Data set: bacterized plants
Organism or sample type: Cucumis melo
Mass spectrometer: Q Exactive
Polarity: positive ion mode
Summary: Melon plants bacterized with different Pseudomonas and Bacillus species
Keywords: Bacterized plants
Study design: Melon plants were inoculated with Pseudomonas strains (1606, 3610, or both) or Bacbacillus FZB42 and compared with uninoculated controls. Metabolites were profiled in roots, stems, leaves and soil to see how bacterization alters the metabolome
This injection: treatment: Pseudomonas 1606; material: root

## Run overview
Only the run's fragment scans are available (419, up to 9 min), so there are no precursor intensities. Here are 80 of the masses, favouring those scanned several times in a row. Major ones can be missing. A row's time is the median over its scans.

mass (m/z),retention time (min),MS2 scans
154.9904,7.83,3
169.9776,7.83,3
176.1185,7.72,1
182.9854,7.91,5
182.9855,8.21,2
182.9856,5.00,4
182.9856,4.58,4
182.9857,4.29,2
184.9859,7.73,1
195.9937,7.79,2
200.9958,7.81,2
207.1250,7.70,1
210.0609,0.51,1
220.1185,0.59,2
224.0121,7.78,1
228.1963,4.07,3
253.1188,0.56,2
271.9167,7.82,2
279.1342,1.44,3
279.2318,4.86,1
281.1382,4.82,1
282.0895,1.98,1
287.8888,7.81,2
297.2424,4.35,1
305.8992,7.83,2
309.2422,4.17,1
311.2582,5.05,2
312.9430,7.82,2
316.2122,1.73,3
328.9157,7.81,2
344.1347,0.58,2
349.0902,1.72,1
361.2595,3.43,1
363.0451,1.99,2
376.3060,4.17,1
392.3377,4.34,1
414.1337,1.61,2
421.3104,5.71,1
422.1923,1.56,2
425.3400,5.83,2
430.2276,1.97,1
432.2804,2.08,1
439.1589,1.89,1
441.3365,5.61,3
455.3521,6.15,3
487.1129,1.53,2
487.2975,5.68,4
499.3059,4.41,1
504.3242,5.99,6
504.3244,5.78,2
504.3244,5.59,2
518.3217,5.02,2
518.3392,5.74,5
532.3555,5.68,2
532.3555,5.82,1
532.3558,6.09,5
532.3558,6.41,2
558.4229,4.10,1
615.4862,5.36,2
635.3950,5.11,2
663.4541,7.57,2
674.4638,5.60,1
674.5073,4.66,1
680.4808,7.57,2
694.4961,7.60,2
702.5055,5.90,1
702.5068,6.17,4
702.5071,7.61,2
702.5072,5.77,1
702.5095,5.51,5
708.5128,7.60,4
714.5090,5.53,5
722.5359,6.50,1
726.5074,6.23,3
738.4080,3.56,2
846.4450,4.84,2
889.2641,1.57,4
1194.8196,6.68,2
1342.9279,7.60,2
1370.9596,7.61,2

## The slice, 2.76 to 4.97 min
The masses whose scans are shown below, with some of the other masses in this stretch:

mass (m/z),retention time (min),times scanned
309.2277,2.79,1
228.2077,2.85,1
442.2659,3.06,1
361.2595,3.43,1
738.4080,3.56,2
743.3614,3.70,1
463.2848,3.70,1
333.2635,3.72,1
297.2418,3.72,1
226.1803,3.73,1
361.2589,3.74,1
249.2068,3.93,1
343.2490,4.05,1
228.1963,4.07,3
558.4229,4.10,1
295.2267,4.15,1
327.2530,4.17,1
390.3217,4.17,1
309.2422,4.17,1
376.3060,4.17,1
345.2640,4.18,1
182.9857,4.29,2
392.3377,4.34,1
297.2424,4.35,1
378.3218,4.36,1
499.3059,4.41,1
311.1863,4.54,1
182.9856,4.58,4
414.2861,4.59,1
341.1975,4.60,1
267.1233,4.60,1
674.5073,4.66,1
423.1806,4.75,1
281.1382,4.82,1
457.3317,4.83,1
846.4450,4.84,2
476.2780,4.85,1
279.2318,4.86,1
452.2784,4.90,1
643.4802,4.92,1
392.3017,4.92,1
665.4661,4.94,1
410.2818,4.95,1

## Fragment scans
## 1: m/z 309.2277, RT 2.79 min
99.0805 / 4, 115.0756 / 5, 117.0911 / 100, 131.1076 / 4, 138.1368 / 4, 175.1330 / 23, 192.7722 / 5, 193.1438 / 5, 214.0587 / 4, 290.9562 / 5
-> C15H33O6+; most likely C15H32O6 as [M+H]+. No structure assigned.
Chance of each structure for C15H32O6 [M+H]+: PPG (5), CC(O)COC(C)COC(C)COC(C)COC(C)CO: 20%; OCCCOCCCOCCCOCCCOCCCO: 10%; CC(O)COCC(C)OC(C)COCC(C)OC(C)CO: 8%; CC(O)COC(C)COCC(C)OCC(C)OCC(C)O: 5%; CC(O)COCC(C)OCC(C)OCC(C)OCC(C)O (in silico): 3%; none of these: 54%
Peak assignments: m/z 193.1438 C9H21O4+ (C6H12O2 lost); m/z 175.1330 C9H19O3+ (C6H14O3 lost); m/z 131.1076 C7H15O2+ (C8H18O4 lost); m/z 117.0911 C6H13O2+ (C9H20O4 lost); m/z 115.0756 C6H11O2+; m/z 99.0805 C6H11O+

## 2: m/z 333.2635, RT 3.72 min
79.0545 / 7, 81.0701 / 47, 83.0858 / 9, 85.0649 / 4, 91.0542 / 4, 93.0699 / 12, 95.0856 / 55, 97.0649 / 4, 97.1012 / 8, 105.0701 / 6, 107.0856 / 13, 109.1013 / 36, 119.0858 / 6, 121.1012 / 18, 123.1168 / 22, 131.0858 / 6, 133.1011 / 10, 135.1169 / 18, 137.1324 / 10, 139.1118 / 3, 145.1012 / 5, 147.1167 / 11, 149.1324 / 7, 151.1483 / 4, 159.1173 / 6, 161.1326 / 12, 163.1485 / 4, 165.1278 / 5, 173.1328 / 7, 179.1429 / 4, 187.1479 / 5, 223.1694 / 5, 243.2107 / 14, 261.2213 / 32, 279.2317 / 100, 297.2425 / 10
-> C18H37O5+; most likely C18H36O5 as [M+H]+. No structure assigned. Likely class: Fatty Acyls.
Peak assignments: m/z 297.2425 C18H33O3+ (2 H2O lost); m/z 279.2317 C18H31O2+ (3 H2O lost); m/z 261.2213 C18H29O+; m/z 243.2107 C18H27+; m/z 179.1429 C12H19O+; m/z 173.1328 C13H17+; m/z 165.1278 C11H17O+; m/z 163.1485 C12H19+; m/z 161.1326 C12H17+; m/z 159.1173 C12H15+; m/z 149.1324 C11H17+; m/z 147.1167 C11H15+; m/z 145.1012 C11H13+; m/z 137.1324 C10H17+; m/z 135.1169 C10H15+; m/z 133.1011 C10H13+; m/z 131.0858 C10H11+; m/z 123.1168 C9H15+; m/z 119.0858 C9H11+; m/z 109.1013 C8H13+; m/z 107.0856 C8H11+; m/z 105.0701 C8H9+; m/z 97.1012 C7H13+; m/z 95.0856 C7H11+; m/z 93.0699 C7H9+; m/z 91.0542 C7H7+; m/z 83.0858 C6H11+; m/z 81.0701 C6H9+; m/z 79.0545 C6H7+

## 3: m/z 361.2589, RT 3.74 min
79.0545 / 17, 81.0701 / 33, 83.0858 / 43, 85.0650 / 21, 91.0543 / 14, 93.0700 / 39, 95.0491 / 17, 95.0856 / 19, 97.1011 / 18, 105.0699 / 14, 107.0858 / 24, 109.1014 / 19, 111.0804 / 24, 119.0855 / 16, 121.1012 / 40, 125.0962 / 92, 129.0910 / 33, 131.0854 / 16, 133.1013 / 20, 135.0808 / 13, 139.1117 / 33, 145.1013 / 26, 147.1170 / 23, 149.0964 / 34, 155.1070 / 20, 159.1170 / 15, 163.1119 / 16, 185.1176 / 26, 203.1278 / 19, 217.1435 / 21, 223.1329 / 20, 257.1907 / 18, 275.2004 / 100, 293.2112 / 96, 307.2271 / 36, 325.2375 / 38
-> C19H37O6+; most likely C19H36O6 as [M+H]+. No structure assigned.
Peak assignments: m/z 325.2375 C19H33O4+ (2 H2O lost); m/z 307.2271 C19H31O3+ (3 H2O lost); m/z 293.2112 C18H29O3+; m/z 275.2004 C18H27O2+; m/z 257.1907 C18H25O+; m/z 217.1435 C11H21O4+ (C8H16O2 lost); m/z 203.1278 C10H19O4+ (C9H18O2 lost); m/z 185.1176 C10H17O3+ (C9H20O3 lost); m/z 163.1119 C11H15O+; m/z 159.1170 C12H15+; m/z 155.1070 C9H15O2+; m/z 149.0964 C10H13O+; m/z 147.1170 C11H15+; m/z 145.1013 C11H13+; m/z 139.1117 C9H15O+; m/z 135.0808 C9H11O+; m/z 133.1013 C10H13+; m/z 131.0854 C10H11+; m/z 129.0910 C7H13O2+; m/z 125.0962 C8H13O+; m/z 119.0855 C9H11+; m/z 111.0804 C7H11O+; m/z 109.1014 C8H13+; m/z 107.0858 C8H11+; m/z 105.0699 C8H9+; m/z 97.1011 C7H13+; m/z 95.0856 C7H11+; m/z 95.0491 C6H7O+; m/z 93.0700 C7H9+; m/z 91.0543 C7H7+; m/z 85.0650 C5H9O+; m/z 83.0858 C6H11+; m/z 81.0701 C6H9+; m/z 79.0545 C6H7+

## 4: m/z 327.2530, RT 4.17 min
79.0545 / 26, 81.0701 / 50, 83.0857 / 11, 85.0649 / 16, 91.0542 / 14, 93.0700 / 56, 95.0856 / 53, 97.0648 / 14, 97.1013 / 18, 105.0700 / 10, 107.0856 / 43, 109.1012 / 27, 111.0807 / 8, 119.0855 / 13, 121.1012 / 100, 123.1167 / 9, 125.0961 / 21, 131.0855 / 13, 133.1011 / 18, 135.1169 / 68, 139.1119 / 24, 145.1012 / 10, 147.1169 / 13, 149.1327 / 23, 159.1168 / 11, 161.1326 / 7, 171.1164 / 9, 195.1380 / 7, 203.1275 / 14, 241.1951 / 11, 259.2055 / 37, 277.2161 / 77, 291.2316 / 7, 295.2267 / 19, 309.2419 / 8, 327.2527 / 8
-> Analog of FA 18:1;O2; mass difference +12.0000, +C. So [M+H]+ of C19H34O4. The scaffold is a hypothesis.
Peak assignments: m/z 327.2527 precursor; m/z 291.2316 C19H31O2+ (2 H2O lost); m/z 171.1164 C13H15+; m/z 161.1326 C12H17+; m/z 159.1168 C12H15+; m/z 149.1327 C11H17+ (C8H18O4 lost); m/z 147.1169 C11H15+; m/z 145.1012 C11H13+; m/z 139.1119 C9H15O+ (C10H20O3 lost); m/z 135.1169 C10H15+ (C9H20O4 lost); m/z 133.1011 C10H13+; m/z 131.0855 C10H11+; m/z 125.0961 C8H13O+; m/z 123.1167 C9H15+; m/z 119.0855 C9H11+; m/z 111.0807 C7H11O+; m/z 109.1012 C8H13+; m/z 107.0856 C8H11+; m/z 105.0700 C8H9+; m/z 97.1013 C7H13+; m/z 97.0648 C6H9O+; m/z 95.0856 C7H11+; m/z 93.0700 C7H9+; m/z 91.0542 C7H7+; m/z 85.0649 C5H9O+; m/z 83.0857 C6H11+; m/z 81.0701 C6H9+; m/z 79.0545 C6H7+

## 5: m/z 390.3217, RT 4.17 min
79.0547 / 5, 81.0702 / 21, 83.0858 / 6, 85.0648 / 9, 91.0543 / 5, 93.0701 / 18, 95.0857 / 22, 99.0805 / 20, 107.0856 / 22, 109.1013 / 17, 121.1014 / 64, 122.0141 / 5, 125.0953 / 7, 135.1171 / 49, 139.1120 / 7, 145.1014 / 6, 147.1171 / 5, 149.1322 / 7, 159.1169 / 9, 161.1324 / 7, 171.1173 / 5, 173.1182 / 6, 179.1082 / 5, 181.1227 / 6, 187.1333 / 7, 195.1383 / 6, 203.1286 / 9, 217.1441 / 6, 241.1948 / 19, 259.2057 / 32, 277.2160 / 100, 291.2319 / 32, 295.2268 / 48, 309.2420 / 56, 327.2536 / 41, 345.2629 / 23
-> Losses from the precursor: C2H7N to 345.2629. Tentative formulas, best first: C21H44NO5+ 0.68. Assuming C21H44NO5+: peaks explained: 345.2629 C19H37O5+, 327.2536 C19H35O4+, 309.2420 C19H33O3+, 295.2268 C18H31O3+, 291.2319 C19H31O2+, 277.2160 C18H29O2+, 259.2057 C18H27O+, 217.1441 C11H21O4+, 203.1286 C10H19O4+, 195.1383 C12H19O2+, 187.1333 C10H19O3+, 181.1227 C11H17O2+, 173.1182 C9H17O3+, 171.1173 C13H15+, 161.1324 C12H17+, 159.1169 C12H15+, 149.1322 C11H17+, 147.1171 C11H15+, 145.1014 C11H13+, 139.1120 C9H15O+, 135.1171 C10H15+, 125.0953 C8H13O+, 109.1013 C8H13+, 107.0856 C8H11+, 99.0805 C6H11O+, 95.0857 C7H11+, 93.0701 C7H9+, 91.0543 C7H7+, 85.0648 C5H9O+, 83.0858 C6H11+, 81.0702 C6H9+, 79.0547 C6H7+. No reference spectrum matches.

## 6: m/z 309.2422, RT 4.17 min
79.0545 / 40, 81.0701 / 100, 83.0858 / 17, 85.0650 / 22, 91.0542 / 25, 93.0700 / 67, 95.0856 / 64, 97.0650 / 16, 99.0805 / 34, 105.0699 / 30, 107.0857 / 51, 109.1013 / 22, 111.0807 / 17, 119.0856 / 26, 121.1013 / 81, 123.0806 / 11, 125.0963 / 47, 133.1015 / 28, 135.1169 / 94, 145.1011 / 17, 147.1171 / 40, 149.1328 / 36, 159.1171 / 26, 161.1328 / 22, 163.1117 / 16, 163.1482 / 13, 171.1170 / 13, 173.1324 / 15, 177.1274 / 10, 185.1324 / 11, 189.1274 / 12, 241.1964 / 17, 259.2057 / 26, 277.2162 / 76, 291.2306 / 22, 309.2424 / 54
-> Appears at about the same time as scan 4, and together they fit one molecule, C19H34O4, as [M+H]+ there and [M+H-H2O]+ here. So this ion is probably C19H33O3+.
Peak assignments: m/z 309.2424 precursor; m/z 291.2306 C19H31O2+ (H2O lost); m/z 277.2162 C18H29O2+ (CH4O lost); m/z 259.2057 C18H27O+; m/z 241.1964 C18H25+; m/z 177.1274 C12H17O+ (C7H16O2 lost); m/z 163.1482 C12H19+ (C7H14O3 lost); m/z 163.1117 C11H15O+ (C8H18O2 lost); m/z 161.1328 C12H17+ (C7H16O3 lost); m/z 159.1171 C12H15+; m/z 149.1328 C11H17+ (C8H16O3 lost); m/z 147.1171 C11H15+ (C8H18O3 lost); m/z 145.1011 C11H13+; m/z 135.1169 C10H15+ (C9H18O3 lost); m/z 133.1015 C10H13+ (C9H20O3 lost); m/z 125.0963 C8H13O+ (C11H20O2 lost); m/z 123.0806 C8H11O+ (C11H22O2 lost); m/z 119.0856 C9H11+ (C10H22O3 lost); m/z 111.0807 C7H11O+ (C12H22O2 lost); m/z 109.1013 C8H13+; m/z 107.0857 C8H11+; m/z 105.0699 C8H9+; m/z 99.0805 C6H11O+; m/z 97.0650 C6H9O+; m/z 95.0856 C7H11+; m/z 93.0700 C7H9+; m/z 91.0542 C7H7+; m/z 85.0650 C5H9O+; m/z 83.0858 C6H11+; m/z 81.0701 C6H9+; m/z 79.0545 C6H7+

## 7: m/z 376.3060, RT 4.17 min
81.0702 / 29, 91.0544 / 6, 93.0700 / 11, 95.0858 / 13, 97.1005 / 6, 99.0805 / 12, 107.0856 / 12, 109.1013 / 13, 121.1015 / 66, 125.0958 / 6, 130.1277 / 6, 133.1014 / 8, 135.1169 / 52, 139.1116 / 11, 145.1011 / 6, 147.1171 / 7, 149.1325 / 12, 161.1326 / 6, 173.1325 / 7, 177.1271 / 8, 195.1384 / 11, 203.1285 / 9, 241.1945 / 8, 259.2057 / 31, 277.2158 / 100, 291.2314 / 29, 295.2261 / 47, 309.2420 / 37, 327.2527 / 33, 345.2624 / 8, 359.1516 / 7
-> C20H42NO5+; most likely C20H38O5 as [M+NH4]+. No structure assigned. Likely class: Fatty Acyls.
Peak assignments: m/z 345.2624 C19H37O5+ (CH5N lost); m/z 327.2527 C19H35O4+; m/z 309.2420 C19H33O3+; m/z 295.2261 C18H31O3+; m/z 291.2314 C19H31O2+; m/z 277.2158 C18H29O2+; m/z 259.2057 C18H27O+; m/z 203.1285 C10H19O4+ (C10H23NO lost); m/z 195.1384 C12H19O2+; m/z 177.1271 C12H17O+; m/z 173.1325 C13H17+; m/z 161.1326 C12H17+; m/z 149.1325 C11H17+; m/z 147.1171 C11H15+; m/z 145.1011 C11H13+; m/z 139.1116 C9H15O+; m/z 135.1169 C10H15+; m/z 133.1014 C10H13+; m/z 125.0958 C8H13O+; m/z 109.1013 C8H13+; m/z 107.0856 C8H11+; m/z 99.0805 C6H11O+; m/z 97.1005 C7H13+; m/z 95.0858 C7H11+; m/z 93.0700 C7H9+; m/z 91.0544 C7H7+; m/z 81.0702 C6H9+

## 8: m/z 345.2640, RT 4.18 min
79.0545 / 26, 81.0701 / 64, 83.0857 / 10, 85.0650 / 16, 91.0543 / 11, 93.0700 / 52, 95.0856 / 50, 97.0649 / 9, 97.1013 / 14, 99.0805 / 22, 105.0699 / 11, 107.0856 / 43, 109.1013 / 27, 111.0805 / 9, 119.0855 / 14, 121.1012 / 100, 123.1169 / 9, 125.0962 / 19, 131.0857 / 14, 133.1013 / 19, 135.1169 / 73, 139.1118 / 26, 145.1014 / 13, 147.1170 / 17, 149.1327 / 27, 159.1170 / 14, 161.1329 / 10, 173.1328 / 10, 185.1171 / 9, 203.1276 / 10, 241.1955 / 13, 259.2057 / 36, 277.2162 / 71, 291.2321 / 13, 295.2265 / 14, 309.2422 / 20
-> Ion formula C19H37O5+; adduct and structure open. Likely class: Fatty Acyls.
Peak assignments: m/z 309.2422 C19H33O3+ (2 H2O lost); m/z 295.2265 C18H31O3+; m/z 291.2321 C19H31O2+ (3 H2O lost); m/z 277.2162 C18H29O2+; m/z 259.2057 C18H27O+; m/z 241.1955 C18H25+; m/z 203.1276 C10H19O4+ (C9H18O lost); m/z 185.1171 C10H17O3+ (C9H20O2 lost); m/z 173.1328 C13H17+; m/z 161.1329 C12H17+; m/z 159.1170 C12H15+; m/z 149.1327 C11H17+; m/z 147.1170 C11H15+; m/z 145.1014 C11H13+; m/z 139.1118 C9H15O+; m/z 135.1169 C10H15+; m/z 133.1013 C10H13+; m/z 131.0857 C10H11+; m/z 125.0962 C8H13O+; m/z 123.1169 C9H15+; m/z 119.0855 C9H11+; m/z 111.0805 C7H11O+; m/z 109.1013 C8H13+; m/z 107.0856 C8H11+; m/z 105.0699 C8H9+; m/z 99.0805 C6H11O+; m/z 97.1013 C7H13+; m/z 97.0649 C6H9O+; m/z 95.0856 C7H11+; m/z 93.0700 C7H9+; m/z 91.0543 C7H7+; m/z 85.0650 C5H9O+; m/z 83.0857 C6H11+; m/z 81.0701 C6H9+; m/z 79.0545 C6H7+

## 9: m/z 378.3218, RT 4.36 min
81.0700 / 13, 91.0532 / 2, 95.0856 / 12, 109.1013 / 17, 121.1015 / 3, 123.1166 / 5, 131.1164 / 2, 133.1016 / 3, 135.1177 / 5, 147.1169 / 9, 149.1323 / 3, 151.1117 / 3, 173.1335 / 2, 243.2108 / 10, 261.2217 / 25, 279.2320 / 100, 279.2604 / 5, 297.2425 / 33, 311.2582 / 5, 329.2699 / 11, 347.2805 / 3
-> C20H44NO5+; most likely C20H40O5 as [M+NH4]+. No structure assigned. Likely class: Fatty Acyls.
Peak assignments: m/z 329.2699 C19H37O4+; m/z 311.2582 C19H35O3+; m/z 297.2425 C18H33O3+; m/z 279.2320 C18H31O2+; m/z 261.2217 C18H29O+; m/z 147.1169 C11H15+; m/z 135.1177 C10H15+; m/z 123.1166 C9H15+; m/z 109.1013 C8H13+; m/z 95.0856 C7H11+; m/z 81.0700 C6H9+

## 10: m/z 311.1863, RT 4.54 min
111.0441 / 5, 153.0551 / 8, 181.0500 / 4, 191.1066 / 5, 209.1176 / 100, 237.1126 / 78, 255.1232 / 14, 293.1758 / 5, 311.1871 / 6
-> C17H27O5+; most likely C17H26O5 as [M+H]+. No structure assigned.
Peak assignments: m/z 311.1871 precursor; m/z 293.1758 C17H25O4+ (H2O lost); m/z 255.1232 C13H19O5+ (C4H8 lost); m/z 237.1126 C13H17O4+ (C4H10O lost); m/z 209.1176 C12H17O3+ (C5H10O2 lost); m/z 191.1066 C12H15O2+ (C5H12O3 lost); m/z 153.0551 C8H9O3+ (C9H18O2 lost); m/z 111.0441 C6H7O2+

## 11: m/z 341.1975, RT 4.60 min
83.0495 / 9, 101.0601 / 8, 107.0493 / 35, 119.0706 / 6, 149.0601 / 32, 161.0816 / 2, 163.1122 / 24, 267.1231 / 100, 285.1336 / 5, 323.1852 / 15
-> C18H29O6+; most likely C18H28O6 as [M+H]+. No structure assigned. Likely class: Benzene and substituted derivatives.
Chance of each structure for C18H28O6 [M+H]+: CC(C)(C)c1cc(CCC(=O)OCC(CO)(CO)CO)ccc1O (in silico): 21%; none of these: 79%
Peak assignments: m/z 323.1852 C18H27O5+ (H2O lost); m/z 285.1336 C14H21O6+ (C4H8 lost); m/z 267.1231 C14H19O5+ (C4H10O lost); m/z 163.1122 C11H15O+ (C7H14O5 lost); m/z 149.0601 C9H9O2+ (C9H20O4 lost); m/z 119.0706 C5H11O3+; m/z 107.0493 C7H7O+; m/z 101.0601 C5H9O2+; m/z 83.0495 C5H7O+

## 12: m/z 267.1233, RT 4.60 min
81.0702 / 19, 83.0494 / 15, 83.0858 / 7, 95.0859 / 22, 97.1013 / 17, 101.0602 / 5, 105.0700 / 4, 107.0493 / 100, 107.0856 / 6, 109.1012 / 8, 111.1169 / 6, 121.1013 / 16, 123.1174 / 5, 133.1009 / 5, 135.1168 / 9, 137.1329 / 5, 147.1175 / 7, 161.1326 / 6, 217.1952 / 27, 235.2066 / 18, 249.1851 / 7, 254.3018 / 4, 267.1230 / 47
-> Best ion formula, uncertain: C14H19O5+.
Peak assignments: m/z 267.1230 precursor; m/z 161.1326 C12H17+ (C2H2O5 lost); m/z 147.1175 C11H15+ (C3H4O5 lost); m/z 137.1329 C10H17+ (C4H2O5 lost); m/z 135.1168 C10H15+ (C4H4O5 lost); m/z 133.1009 C10H13+ (C4H6O5 lost); m/z 123.1174 C9H15+ (C5H4O5 lost); m/z 111.1169 C8H15+ (C6H4O5 lost); m/z 109.1012 C8H13+ (C6H6O5 lost); m/z 107.0856 C8H11+ (C6H8O5 lost); m/z 107.0493 C7H7O+ (C7H12O4 lost); m/z 101.0602 C5H9O2+ (C9H10O3 lost); m/z 97.1013 C7H13+ (C7H6O5 lost); m/z 95.0859 C7H11+ (C7H8O5 lost); m/z 83.0858 C6H11+ (C8H8O5 lost); m/z 83.0494 C5H7O+ (C9H12O4 lost); m/z 81.0702 C6H9+ (C8H10O5 lost)

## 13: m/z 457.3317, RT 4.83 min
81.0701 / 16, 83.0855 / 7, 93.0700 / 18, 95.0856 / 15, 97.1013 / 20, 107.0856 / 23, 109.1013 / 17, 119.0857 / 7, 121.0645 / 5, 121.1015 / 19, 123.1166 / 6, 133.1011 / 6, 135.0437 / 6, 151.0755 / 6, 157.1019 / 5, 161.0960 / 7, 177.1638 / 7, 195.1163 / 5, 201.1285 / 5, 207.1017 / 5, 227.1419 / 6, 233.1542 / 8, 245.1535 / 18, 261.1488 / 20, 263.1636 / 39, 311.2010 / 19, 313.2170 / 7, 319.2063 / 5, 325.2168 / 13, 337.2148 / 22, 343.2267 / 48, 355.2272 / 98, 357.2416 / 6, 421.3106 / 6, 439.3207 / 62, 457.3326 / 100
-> Ion formula C29H45O4+; adduct and structure open.
Peak assignments: m/z 457.3326 precursor; m/z 439.3207 C29H43O3+ (H2O lost); m/z 421.3106 C29H41O2+ (2 H2O lost); m/z 357.2416 C23H33O3+ (C6H12O lost); m/z 355.2272 C23H31O3+ (C6H14O lost); m/z 343.2267 C22H31O3+ (C7H14O lost); m/z 325.2168 C22H29O2+ (C7H16O2 lost); m/z 313.2170 C21H29O2+ (C8H16O2 lost); m/z 311.2010 C21H27O2+ (C8H18O2 lost); m/z 263.1636 C16H23O3+ (C13H22O lost); m/z 261.1488 C16H21O3+ (C13H24O lost); m/z 245.1535 C16H21O2+; m/z 233.1542 C15H21O2+; m/z 227.1419 C16H19O+; m/z 207.1017 C12H15O3+; m/z 201.1285 C14H17O+; m/z 195.1163 C15H15+; m/z 177.1638 C13H21+; m/z 161.0960 C11H13O+; m/z 157.1019 C12H13+; m/z 151.0755 C9H11O2+; m/z 135.0437 C8H7O2+; m/z 133.1011 C10H13+; m/z 123.1166 C9H15+; m/z 121.0645 C8H9O+; m/z 119.0857 C9H11+; m/z 109.1013 C8H13+; m/z 107.0856 C8H11+; m/z 97.1013 C7H13+; m/z 95.0856 C7H11+; m/z 93.0700 C7H9+; m/z 83.0855 C6H11+; m/z 81.0701 C6H9+

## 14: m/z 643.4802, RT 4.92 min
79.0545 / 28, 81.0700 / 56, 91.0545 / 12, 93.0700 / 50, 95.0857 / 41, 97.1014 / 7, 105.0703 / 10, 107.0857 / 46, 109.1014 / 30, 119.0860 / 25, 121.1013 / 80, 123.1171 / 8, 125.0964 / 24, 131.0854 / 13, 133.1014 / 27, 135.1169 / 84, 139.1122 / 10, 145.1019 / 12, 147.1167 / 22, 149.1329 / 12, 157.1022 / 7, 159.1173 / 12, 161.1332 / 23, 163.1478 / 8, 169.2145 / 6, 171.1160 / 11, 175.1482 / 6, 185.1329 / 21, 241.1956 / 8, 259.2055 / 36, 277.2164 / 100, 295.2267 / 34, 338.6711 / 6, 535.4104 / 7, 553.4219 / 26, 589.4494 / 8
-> Low-mass fragments fit 163.1478 C12H19+, 161.1332 C12H17+, 159.1173 C12H15+, 157.1022 C12H13+, 149.1329 C11H17+, 147.1167 C11H15+, 145.1019 C11H13+, 139.1122 C9H15O+, 135.1169 C10H15+, 133.1014 C10H13+, 131.0854 C10H11+, 123.1171 C9H15+, 119.0860 C9H11+, 109.1014 C8H13+, 107.0857 C8H11+, 105.0703 C8H9+, 97.1014 C7H13+, 95.0857 C7H11+, 93.0700 C7H9+, 91.0545 C7H7+, 81.0700 C6H9+, 79.0545 C6H7+. Tentative formulas, best first: C36H67O9+ 0.45. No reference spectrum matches.

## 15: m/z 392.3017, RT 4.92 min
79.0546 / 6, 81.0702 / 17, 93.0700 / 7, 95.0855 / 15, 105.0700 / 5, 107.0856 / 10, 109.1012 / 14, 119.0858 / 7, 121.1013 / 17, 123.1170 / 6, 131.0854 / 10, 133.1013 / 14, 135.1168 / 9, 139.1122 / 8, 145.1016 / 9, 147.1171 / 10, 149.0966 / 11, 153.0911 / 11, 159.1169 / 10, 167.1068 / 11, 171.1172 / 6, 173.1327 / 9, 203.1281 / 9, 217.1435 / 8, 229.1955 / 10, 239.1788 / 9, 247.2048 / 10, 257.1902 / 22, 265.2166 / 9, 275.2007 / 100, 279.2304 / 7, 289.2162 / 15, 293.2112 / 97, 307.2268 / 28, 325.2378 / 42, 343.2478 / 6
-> C20H42NO6+; most likely C20H38O6 as [M+NH4]+. No structure assigned. Likely class: Fatty Acyls.
Chance of each structure for C20H38O6 [M+NH4]+: Dimethyl (+/-)-phloionate, COC(=O)CCCCCCCC(O)C(O)CCCCCCCC(=O)OC: 20%; none of these: 80%
Peak assignments: m/z 343.2478 C19H35O5+; m/z 325.2378 C19H33O4+; m/z 307.2268 C19H31O3+; m/z 293.2112 C18H29O3+; m/z 289.2162 C19H29O2+; m/z 279.2304 C18H31O2+; m/z 275.2007 C18H27O2+; m/z 265.2166 C17H29O2+; m/z 247.2048 C17H27O+; m/z 229.1955 C17H25+; m/z 217.1435 C11H21O4+ (C9H21NO2 lost); m/z 203.1281 C10H19O4+ (C10H23NO2 lost); m/z 173.1327 C13H17+; m/z 171.1172 C13H15+; m/z 167.1068 C10H15O2+; m/z 159.1169 C12H15+; m/z 153.0911 C9H13O2+; m/z 149.0966 C10H13O+; m/z 147.1171 C11H15+; m/z 145.1016 C11H13+; m/z 139.1122 C9H15O+; m/z 135.1168 C10H15+; m/z 133.1013 C10H13+; m/z 131.0854 C10H11+; m/z 123.1170 C9H15+; m/z 119.0858 C9H11+; m/z 109.1012 C8H13+; m/z 107.0856 C8H11+; m/z 105.0700 C8H9+; m/z 95.0855 C7H11+; m/z 93.0700 C7H9+; m/z 81.0702 C6H9+; m/z 79.0546 C6H7+

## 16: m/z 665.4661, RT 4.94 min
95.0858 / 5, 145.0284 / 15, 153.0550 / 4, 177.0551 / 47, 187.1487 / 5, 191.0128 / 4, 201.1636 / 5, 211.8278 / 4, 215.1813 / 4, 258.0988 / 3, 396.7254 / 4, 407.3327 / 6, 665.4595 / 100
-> Low-mass fragments fit 95.0858 C7H11+. Tentative formulas, best first: C37H66N2O6P+ 0.10. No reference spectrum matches.

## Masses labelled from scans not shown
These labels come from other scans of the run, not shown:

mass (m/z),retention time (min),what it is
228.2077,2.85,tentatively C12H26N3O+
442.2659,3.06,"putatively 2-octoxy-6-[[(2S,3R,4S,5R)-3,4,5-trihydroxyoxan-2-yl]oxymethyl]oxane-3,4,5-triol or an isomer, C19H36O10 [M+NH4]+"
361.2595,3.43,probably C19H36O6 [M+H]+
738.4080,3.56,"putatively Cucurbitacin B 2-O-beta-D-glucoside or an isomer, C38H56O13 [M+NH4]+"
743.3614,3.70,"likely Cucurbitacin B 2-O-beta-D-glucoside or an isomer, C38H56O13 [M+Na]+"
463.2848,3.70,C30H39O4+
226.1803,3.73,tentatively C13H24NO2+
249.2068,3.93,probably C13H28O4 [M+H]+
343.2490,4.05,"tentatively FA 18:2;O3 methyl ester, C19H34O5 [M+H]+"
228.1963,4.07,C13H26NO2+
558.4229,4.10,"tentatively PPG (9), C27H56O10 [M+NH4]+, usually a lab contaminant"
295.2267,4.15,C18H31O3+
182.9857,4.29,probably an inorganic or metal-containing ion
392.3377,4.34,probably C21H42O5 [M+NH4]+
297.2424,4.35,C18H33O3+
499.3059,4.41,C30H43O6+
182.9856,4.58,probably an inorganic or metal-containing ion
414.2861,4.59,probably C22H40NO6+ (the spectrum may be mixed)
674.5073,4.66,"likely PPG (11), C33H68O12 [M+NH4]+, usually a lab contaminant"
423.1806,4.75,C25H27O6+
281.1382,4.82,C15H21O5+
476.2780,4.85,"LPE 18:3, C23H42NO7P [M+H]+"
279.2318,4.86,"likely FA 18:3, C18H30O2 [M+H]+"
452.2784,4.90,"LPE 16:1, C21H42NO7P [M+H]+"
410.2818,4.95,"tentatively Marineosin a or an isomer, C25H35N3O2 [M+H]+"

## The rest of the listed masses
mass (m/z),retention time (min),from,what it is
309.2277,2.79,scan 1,probably C15H32O6 [M+H]+
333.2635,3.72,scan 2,probably C18H36O5 [M+H]+
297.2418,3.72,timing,probably [M+H-2H2O]+ of the molecule that gives 333.2635 (C18H36O5)
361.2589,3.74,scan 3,probably C19H36O6 [M+H]+
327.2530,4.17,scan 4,probably C19H34O4 [M+H]+
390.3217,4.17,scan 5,no label
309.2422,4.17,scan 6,C19H33O3+
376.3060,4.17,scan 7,probably C20H38O5 [M+NH4]+
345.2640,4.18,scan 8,C19H37O5+
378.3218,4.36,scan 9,probably C20H40O5 [M+NH4]+
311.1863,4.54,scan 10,probably C17H26O5 [M+H]+
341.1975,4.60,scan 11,probably C18H28O6 [M+H]+
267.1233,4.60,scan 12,tentatively C14H19O5+
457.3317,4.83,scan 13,C29H45O4+
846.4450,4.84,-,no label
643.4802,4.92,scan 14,no label
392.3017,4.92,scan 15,probably C20H38O6 [M+NH4]+
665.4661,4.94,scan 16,no label

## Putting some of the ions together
- At 3.72 min, 2 masses probably come from one molecule, C18H36O5: 333.2635 [M+H]+ and 297.2418 [M+H-2H2O]+.